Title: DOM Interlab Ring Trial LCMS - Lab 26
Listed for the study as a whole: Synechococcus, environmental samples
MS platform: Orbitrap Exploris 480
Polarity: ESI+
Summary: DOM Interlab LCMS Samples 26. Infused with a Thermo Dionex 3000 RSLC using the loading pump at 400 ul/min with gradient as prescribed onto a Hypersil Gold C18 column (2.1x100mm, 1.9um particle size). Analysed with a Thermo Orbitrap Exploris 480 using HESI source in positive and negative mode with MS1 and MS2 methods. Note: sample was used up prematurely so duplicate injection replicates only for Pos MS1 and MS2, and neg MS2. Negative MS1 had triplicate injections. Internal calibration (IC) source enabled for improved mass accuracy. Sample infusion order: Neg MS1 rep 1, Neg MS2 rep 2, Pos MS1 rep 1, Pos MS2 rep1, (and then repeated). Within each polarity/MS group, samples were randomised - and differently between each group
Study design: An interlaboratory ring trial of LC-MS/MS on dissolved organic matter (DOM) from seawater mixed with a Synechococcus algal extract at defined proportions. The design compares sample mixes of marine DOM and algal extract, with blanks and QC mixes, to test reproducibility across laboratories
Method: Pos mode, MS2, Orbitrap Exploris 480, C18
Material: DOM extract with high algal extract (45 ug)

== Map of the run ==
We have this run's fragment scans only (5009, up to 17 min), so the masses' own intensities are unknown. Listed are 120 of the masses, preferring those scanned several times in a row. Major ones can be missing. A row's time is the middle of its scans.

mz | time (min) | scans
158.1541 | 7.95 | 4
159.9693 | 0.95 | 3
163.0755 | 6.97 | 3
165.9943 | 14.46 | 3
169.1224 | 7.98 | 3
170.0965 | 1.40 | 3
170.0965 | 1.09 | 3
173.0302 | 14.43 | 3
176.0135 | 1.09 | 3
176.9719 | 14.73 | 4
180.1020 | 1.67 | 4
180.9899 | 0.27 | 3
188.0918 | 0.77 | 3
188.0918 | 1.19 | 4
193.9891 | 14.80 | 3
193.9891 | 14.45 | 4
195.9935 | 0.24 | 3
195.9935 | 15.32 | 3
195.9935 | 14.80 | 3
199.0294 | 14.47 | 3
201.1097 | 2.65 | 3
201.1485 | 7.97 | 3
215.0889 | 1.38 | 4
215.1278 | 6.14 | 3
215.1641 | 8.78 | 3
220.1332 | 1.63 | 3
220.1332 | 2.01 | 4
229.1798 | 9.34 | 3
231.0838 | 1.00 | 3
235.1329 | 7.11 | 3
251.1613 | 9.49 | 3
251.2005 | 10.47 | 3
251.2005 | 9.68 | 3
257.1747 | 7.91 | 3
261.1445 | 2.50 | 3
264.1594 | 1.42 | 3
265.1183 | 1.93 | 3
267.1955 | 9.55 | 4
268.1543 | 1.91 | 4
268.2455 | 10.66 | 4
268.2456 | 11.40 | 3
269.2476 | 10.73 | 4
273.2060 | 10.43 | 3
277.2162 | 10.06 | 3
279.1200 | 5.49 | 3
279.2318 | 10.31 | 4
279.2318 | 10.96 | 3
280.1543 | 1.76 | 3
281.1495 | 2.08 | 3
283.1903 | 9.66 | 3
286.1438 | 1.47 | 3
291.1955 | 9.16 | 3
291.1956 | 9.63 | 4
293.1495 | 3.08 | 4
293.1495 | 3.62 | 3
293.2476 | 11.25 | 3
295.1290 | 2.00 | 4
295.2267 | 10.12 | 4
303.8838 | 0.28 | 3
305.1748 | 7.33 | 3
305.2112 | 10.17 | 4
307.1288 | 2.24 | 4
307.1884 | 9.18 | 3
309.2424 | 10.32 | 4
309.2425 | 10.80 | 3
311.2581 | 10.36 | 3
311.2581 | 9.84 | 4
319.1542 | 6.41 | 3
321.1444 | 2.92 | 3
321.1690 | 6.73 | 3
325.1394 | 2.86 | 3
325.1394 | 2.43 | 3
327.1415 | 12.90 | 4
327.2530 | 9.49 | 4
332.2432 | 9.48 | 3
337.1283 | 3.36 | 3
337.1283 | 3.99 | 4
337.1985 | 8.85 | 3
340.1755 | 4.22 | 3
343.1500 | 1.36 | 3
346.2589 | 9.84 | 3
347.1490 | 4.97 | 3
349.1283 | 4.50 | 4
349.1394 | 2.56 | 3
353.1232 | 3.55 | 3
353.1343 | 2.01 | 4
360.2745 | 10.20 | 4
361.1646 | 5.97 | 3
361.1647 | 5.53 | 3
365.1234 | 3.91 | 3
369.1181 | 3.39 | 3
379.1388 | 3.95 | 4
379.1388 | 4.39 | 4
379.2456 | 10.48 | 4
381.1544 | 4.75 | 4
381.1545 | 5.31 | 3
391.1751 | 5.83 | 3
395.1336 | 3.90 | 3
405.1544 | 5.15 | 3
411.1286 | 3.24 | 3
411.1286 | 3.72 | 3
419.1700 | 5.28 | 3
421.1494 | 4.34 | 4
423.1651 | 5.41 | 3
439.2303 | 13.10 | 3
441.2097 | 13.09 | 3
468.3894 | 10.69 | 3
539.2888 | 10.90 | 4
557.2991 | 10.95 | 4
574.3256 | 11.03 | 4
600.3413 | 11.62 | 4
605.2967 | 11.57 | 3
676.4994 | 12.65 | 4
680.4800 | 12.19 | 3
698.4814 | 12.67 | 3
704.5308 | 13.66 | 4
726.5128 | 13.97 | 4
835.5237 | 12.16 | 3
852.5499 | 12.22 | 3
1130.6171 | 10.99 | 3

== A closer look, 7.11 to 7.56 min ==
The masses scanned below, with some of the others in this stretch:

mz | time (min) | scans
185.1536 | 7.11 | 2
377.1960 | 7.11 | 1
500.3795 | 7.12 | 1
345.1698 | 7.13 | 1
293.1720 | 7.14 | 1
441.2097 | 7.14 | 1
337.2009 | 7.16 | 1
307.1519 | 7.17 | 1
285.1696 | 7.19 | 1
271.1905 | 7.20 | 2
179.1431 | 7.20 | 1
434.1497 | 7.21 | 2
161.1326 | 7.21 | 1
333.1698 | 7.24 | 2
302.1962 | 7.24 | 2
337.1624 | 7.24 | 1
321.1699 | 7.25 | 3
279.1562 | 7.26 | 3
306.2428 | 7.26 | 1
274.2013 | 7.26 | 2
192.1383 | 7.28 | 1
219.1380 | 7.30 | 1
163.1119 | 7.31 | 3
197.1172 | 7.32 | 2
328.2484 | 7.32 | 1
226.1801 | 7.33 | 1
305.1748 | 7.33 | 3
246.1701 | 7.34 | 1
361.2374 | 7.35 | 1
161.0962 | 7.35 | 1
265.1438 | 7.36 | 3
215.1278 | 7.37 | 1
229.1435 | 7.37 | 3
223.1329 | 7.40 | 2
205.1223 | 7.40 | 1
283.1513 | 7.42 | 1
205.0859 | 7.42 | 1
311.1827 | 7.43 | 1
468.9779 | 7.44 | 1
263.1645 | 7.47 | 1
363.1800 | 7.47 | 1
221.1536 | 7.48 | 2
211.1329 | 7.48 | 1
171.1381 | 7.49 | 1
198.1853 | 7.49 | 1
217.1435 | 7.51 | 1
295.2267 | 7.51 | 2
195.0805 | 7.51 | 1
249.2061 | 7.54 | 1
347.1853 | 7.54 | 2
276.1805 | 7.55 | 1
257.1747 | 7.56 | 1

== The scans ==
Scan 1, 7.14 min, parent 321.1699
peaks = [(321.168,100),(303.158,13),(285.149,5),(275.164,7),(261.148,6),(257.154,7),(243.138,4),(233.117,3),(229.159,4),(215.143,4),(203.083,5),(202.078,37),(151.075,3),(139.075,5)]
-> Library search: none. No formula scored well. Neutral losses: 2 H2O to 285.149, CH2O2 to 275.164, C2H4O2 to 261.148, CH2O2 + H2O to 257.154. Low-mass fragments fit 151.075 C9H11O2+, 139.075 C8H11O2+.

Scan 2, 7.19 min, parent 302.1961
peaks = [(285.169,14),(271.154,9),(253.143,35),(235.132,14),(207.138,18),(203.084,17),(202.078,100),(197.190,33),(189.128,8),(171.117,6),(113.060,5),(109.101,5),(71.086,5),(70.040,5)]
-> Best ion formula, uncertain: C15H28NO5+.

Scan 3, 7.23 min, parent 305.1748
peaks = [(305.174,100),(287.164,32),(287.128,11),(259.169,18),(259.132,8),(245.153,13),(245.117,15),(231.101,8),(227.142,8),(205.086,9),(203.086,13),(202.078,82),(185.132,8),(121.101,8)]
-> The ion is C18H25O4+.
Peaks:
185.132 C14H17+
205.086 C12H13O3+
227.142 C16H19O+
231.101 C14H15O3+
245.117 C15H17O3+
245.153 C16H21O2+
259.132 C16H19O3+
259.169 C17H23O2+
287.164 C18H23O3+
305.174 precursor

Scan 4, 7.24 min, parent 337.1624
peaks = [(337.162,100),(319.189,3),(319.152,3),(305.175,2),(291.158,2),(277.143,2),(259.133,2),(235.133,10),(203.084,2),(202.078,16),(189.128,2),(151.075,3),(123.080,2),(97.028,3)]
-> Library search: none. No formula scored well. Neutral losses: H2O to 319.152. Low-mass fragments fit 151.075 C9H11O2+, 97.028 C5H5O2+.

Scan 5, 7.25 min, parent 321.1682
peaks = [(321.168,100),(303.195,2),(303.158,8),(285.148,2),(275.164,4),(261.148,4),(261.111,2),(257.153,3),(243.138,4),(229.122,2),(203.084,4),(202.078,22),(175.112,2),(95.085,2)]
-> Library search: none. No formula scored well. Neutral losses: H2O to 303.158. Low-mass fragments fit 95.085 C7H11+.

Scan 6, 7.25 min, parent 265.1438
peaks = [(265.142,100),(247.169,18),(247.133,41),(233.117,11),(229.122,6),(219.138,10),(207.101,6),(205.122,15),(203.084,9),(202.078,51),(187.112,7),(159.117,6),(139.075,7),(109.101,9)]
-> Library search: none. No formula scored well. Neutral losses: H2O to 247.133, CH4O to 233.117, CH2O2 to 219.138, C2H4O2 to 205.122. Low-mass fragments fit 159.117 C12H15+, 139.075 C8H11O2+, 109.101 C8H13+.

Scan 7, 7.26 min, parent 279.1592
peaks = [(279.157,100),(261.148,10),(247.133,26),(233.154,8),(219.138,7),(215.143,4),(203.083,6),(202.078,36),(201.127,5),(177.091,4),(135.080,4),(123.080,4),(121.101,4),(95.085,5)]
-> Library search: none. No formula scored well. Neutral losses: H2O to 261.148, CH4O to 247.133, CH2O2 to 233.154, C2H4O2 to 219.138. Low-mass fragments fit 135.080 C9H11O+, 95.085 C7H11+.

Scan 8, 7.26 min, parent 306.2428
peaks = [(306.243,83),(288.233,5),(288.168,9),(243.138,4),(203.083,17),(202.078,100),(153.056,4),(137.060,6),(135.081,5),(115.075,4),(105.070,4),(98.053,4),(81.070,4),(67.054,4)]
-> Best ion formula, uncertain: C19H32NO2+.

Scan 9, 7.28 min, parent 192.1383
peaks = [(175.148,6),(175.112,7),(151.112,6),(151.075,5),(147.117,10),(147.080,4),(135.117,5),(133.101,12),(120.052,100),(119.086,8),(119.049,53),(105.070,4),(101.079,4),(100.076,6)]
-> The ion is C12H18NO+. Much of the strong signal is not assigned to this ion.

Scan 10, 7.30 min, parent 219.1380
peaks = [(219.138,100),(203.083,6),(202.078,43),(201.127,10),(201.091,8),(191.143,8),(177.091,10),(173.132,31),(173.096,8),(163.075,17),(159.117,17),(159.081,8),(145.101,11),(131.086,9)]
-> The ion is C14H19O2+.
Peaks:
131.086 C10H11+
145.101 C11H13+
159.081 C11H11O+
159.117 C12H15+
163.075 C10H11O2+
173.096 C12H13O+
173.132 C13H17+
177.091 C11H13O2+
191.143 C13H19O+
201.127 C14H17O+
219.138 precursor

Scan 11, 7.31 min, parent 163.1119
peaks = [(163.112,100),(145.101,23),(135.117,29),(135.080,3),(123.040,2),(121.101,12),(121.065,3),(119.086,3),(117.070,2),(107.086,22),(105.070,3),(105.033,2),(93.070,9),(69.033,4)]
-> The ion is C11H15O+.
Peaks:
69.033 C4H5O+
93.070 C7H9+
105.033 C7H5O+
105.070 C8H9+
107.086 C8H11+
117.070 C9H9+
119.086 C9H11+
121.065 C8H9O+
135.080 C9H11O+
135.117 C10H15+
145.101 C11H13+
163.112 precursor

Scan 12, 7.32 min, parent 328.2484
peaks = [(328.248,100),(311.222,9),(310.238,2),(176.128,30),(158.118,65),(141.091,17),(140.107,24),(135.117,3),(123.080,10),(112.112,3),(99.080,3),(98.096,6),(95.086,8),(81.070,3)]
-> Level 3: C18H33NO4 | [M+H]+ | CC(C)CC1NC(=O)CCCCCCCC(C)OC(=O)CC1O or isomer.
Peaks:
112.112 C7H14N+
135.117 C10H15+
140.107 C8H14NO+
158.118 C8H16NO2+
176.128 C8H18NO3+
310.238 C18H32NO3+
328.248 precursor

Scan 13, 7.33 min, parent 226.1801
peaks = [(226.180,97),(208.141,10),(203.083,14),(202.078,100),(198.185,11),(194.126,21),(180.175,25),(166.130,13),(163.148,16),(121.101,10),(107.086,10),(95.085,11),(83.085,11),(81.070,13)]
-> The ion is C13H24NO2+.

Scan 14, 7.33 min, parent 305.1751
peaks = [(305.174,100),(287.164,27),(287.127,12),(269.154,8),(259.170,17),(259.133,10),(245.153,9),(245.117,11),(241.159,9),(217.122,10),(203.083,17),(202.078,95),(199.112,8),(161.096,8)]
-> The ion is C18H25O4+.

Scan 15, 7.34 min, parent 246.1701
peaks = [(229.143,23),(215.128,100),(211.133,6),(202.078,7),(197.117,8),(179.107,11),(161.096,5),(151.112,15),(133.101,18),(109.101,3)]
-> The ion is C12H24NO4+.
Peaks:
133.101 C10H13+
151.112 C10H15O+
161.096 C11H13O+
179.107 C11H15O2+
197.117 C11H17O3+
211.133 C12H19O3+
215.128 C11H19O4+
229.143 C12H21O4+

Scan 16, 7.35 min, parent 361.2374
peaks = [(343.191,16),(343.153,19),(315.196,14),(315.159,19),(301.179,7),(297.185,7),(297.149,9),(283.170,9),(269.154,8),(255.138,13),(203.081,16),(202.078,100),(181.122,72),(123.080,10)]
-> Best ion formula, uncertain: C22H33O4+.

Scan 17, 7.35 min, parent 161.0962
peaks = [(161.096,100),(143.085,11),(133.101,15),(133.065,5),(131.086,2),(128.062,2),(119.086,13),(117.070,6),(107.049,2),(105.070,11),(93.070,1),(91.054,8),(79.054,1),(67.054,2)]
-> The ion is C11H13O+.
Peaks:
67.054 C5H7+
79.054 C6H7+
91.054 C7H7+
93.070 C7H9+
105.070 C8H9+
107.049 C7H7O+
117.070 C9H9+
119.086 C9H11+
128.062 C10H8+•
131.086 C10H11+
133.065 C9H9O+
133.101 C10H13+
143.085 C11H11+
161.096 precursor

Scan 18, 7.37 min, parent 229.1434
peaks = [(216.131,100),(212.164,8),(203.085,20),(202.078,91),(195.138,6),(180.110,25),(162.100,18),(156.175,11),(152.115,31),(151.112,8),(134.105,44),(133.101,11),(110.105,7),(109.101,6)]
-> The ion is C12H21O4+. A better scan would help confirm this. Much of the strong signal is not assigned to this ion.

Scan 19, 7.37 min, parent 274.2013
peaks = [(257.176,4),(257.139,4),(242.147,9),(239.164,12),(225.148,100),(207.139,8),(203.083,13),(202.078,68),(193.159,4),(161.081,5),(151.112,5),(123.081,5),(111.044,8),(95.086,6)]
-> Best ion formula, uncertain: C14H28NO4+. Another ion of the same compound would help confirm this.
Peaks:
95.086 C7H11+
111.044 C6H7O2+
161.081 C7H13O4+
193.159 C13H21O+
207.139 C13H19O2+
225.148 C13H21O3+
239.164 C14H23O3+

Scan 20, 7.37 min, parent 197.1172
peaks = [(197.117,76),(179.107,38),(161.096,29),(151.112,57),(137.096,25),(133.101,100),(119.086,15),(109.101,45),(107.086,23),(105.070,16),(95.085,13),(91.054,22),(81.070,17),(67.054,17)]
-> The ion is C11H17O3+.
Peaks:
67.054 C5H7+
81.070 C6H9+
91.054 C7H7+
95.085 C7H11+
105.070 C8H9+
107.086 C8H11+
109.101 C8H13+
119.086 C9H11+
133.101 C10H13+
137.096 C9H13O+
151.112 C10H15O+
161.096 C11H13O+
179.107 C11H15O2+
197.117 precursor

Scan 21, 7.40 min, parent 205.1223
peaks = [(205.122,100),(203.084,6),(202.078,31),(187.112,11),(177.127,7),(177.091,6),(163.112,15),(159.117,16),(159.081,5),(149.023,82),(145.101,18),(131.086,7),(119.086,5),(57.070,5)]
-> The ion is C13H17O2+.

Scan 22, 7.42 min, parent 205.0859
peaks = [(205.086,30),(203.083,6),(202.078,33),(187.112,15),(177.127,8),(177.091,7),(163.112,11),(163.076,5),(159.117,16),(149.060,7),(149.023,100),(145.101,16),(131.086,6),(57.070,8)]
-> The ion is C12H13O3+.
Peaks:
57.070 C4H9+
131.086 C10H11+
149.023 C8H5O3+
149.060 C9H9O2+
163.076 C10H11O2+
177.091 C11H13O2+

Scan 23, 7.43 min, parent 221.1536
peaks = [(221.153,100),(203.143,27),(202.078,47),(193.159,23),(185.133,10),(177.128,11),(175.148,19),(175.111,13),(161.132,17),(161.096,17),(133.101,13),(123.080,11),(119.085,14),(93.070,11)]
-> The ion is C14H21O2+.
Peaks:
93.070 C7H9+
119.085 C9H11+
133.101 C10H13+
161.096 C11H13O+
161.132 C12H17+
175.111 C12H15O+
175.148 C13H19+
177.128 C12H17O+
185.133 C14H17+
193.159 C13H21O+
203.143 C14H19O+
221.153 precursor

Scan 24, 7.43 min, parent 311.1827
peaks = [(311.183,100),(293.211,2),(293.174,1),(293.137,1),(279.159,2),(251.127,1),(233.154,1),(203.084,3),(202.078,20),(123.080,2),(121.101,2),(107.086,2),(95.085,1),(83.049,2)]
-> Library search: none. No formula scored well. Low-mass fragments fit 107.086 C8H11+, 95.085 C7H11+, 83.049 C5H7O+.

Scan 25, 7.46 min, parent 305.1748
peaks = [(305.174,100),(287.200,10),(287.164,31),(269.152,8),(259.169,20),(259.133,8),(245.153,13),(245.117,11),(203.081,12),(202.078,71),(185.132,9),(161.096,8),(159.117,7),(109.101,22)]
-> The ion is C18H25O4+.
Peaks:
109.101 C8H13+
159.117 C12H15+
161.096 C11H13O+
185.132 C14H17+
245.117 C15H17O3+
245.153 C16H21O2+
259.133 C16H19O3+
259.169 C17H23O2+
287.164 C18H23O3+
305.174 precursor

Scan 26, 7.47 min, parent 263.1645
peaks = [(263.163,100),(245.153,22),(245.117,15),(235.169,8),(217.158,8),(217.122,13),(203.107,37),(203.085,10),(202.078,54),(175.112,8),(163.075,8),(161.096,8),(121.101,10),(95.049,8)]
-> Ion C16H23O3+, likely [M+H]+ of C16H22O3; structure open.
Peaks:
95.049 C6H7O+
161.096 C11H13O+
163.075 C10H11O2+
175.112 C12H15O+
203.107 C13H15O2+
217.122 C14H17O2+
217.158 C15H21O+
235.169 C15H23O2+
245.153 C16H21O2+
263.163 precursor

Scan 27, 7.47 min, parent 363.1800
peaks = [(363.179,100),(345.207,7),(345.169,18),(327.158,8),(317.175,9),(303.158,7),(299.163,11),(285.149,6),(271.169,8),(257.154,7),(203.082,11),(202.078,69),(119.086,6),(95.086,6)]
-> Ion C20H27O6+, likely [M+H]+ of C20H26O6; structure open.

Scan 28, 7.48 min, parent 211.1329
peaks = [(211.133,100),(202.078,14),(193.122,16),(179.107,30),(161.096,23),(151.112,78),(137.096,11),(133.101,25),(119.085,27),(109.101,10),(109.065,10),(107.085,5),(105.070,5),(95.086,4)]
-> Level 3: related to the [M+H]+ ion of Methyl jasmonate, CCC=CCC1C(=O)CCC1CC(=O)OC, with -CH2 (-14.0157 Da). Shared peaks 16, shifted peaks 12. Ion C12H19O3+, neutral C12H18O3. Suggests one CH2 fewer (demethylated form or lower homolog). The link is tentative.
Peaks:
95.086 C7H11+
105.070 C8H9+
107.085 C8H11+
109.065 C7H9O+
109.101 C8H13+
119.085 C9H11+
133.101 C10H13+
137.096 C9H13O+
151.112 C10H15O+
161.096 C11H13O+
179.107 C11H15O2+
193.122 C12H17O2+
211.133 precursor

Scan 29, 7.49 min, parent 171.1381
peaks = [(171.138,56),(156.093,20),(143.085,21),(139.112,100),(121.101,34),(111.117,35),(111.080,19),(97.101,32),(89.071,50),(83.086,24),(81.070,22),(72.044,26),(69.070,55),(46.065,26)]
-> Ion C10H19O2+, likely [M+H]+ of C10H18O2; structure open.
Peaks:
69.070 C5H9+
81.070 C6H9+
83.086 C6H11+
97.101 C7H13+
111.080 C7H11O+
111.117 C8H15+
139.112 C9H15O+
171.138 precursor

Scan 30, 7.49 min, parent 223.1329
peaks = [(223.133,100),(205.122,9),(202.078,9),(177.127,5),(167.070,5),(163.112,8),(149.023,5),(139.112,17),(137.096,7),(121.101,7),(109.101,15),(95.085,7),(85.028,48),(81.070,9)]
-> The ion is C13H19O3+.
Peaks:
81.070 C6H9+
85.028 C4H5O2+
95.085 C7H11+
109.101 C8H13+
137.096 C9H13O+
139.112 C9H15O+
163.112 C11H15O+
167.070 C9H11O3+
177.127 C12H17O+
205.122 C13H17O2+
223.133 precursor

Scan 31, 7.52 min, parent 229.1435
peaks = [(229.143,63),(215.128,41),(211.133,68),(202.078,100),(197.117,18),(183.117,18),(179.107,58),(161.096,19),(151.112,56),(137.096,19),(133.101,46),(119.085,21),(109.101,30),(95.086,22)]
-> Ion C12H21O4+, likely [M+H]+ of C12H20O4; structure open.
Peaks:
95.086 C7H11+
109.101 C8H13+
119.085 C9H11+
133.101 C10H13+
137.096 C9H13O+
151.112 C10H15O+
161.096 C11H13O+
179.107 C11H15O2+
197.117 C11H17O3+
211.133 C12H19O3+
215.128 C11H19O4+
229.143 precursor

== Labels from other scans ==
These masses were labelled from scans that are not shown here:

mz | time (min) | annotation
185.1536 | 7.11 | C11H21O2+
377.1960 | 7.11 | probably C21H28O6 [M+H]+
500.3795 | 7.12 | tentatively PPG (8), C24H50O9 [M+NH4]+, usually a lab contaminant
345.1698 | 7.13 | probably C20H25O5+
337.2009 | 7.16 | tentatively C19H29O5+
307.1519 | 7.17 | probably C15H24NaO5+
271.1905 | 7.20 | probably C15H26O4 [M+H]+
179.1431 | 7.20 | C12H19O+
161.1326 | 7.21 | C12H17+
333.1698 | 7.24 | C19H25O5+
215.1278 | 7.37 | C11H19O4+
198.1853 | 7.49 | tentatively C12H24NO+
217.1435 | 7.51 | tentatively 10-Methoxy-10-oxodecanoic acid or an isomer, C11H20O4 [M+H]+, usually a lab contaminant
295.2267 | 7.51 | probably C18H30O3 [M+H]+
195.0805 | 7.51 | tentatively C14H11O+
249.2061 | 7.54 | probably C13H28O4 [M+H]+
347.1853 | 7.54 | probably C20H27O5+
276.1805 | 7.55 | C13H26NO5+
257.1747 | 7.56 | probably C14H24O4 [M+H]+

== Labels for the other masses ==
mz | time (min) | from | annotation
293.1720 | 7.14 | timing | probably [M+Na]+ of the molecule that gives 271.1905 (C15H26O4)
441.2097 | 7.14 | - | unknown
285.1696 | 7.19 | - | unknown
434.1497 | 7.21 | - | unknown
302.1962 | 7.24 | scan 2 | tentatively C15H28NO5+
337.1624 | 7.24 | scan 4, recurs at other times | unknown (perhaps background, or a peak's tail)
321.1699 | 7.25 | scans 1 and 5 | unknown
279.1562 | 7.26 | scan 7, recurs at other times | unknown (perhaps background, or a peak's tail)
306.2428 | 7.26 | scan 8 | tentatively C19H32NO2+
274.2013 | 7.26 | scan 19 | tentatively C14H28NO4+
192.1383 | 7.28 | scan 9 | probably C12H18NO+ (the spectrum may be mixed)
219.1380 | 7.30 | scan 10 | C14H19O2+
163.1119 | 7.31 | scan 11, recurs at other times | C11H15O+ (perhaps background, or a peak's tail)
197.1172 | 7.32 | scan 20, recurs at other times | C11H17O3+ (perhaps background, or a peak's tail)
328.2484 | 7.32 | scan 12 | tentatively CC(C)CC1NC(=O)CCCCCCCC(C)OC(=O)CC1O or an isomer, C18H33NO4 [M+H]+
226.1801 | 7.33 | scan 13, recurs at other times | probably C13H24NO2+ (perhaps background, or a peak's tail)
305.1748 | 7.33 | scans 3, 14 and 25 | C18H25O4+
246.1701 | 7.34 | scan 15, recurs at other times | C12H24NO4+ (perhaps background, or a peak's tail)
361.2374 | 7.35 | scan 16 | tentatively C22H33O4+
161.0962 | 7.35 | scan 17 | C11H13O+
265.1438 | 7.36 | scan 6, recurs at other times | unknown (perhaps background, or a peak's tail)
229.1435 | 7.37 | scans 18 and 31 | probably C12H20O4 [M+H]+
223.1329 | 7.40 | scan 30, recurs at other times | C13H19O3+ (perhaps background, or a peak's tail)
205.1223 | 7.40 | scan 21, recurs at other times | probably C13H17O2+ (perhaps background, or a peak's tail)
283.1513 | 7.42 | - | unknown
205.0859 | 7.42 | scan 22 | C12H13O3+
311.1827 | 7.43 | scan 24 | unknown
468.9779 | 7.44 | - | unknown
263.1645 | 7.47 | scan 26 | probably C16H22O3 [M+H]+
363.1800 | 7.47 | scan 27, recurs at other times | probably C20H26O6 [M+H]+ (perhaps background, or a peak's tail)
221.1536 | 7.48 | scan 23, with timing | probably [M+H-2H2O]+ of the molecule that gives 257.1747 (C14H24O4)
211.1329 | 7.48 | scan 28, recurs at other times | probably C12H18O3 [M+H]+ (perhaps background, or a peak's tail)
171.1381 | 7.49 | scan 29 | probably C10H18O2 [M+H]+

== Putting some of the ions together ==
- At 7.20 min, 2 masses probably come from one molecule, C15H26O4: 271.1905 [M+H]+ and 293.1720 [M+Na]+.
- At 7.56 min, 2 masses probably come from one molecule, C14H24O4: 257.1747 [M+H]+ and 221.1536 [M+H-2H2O]+.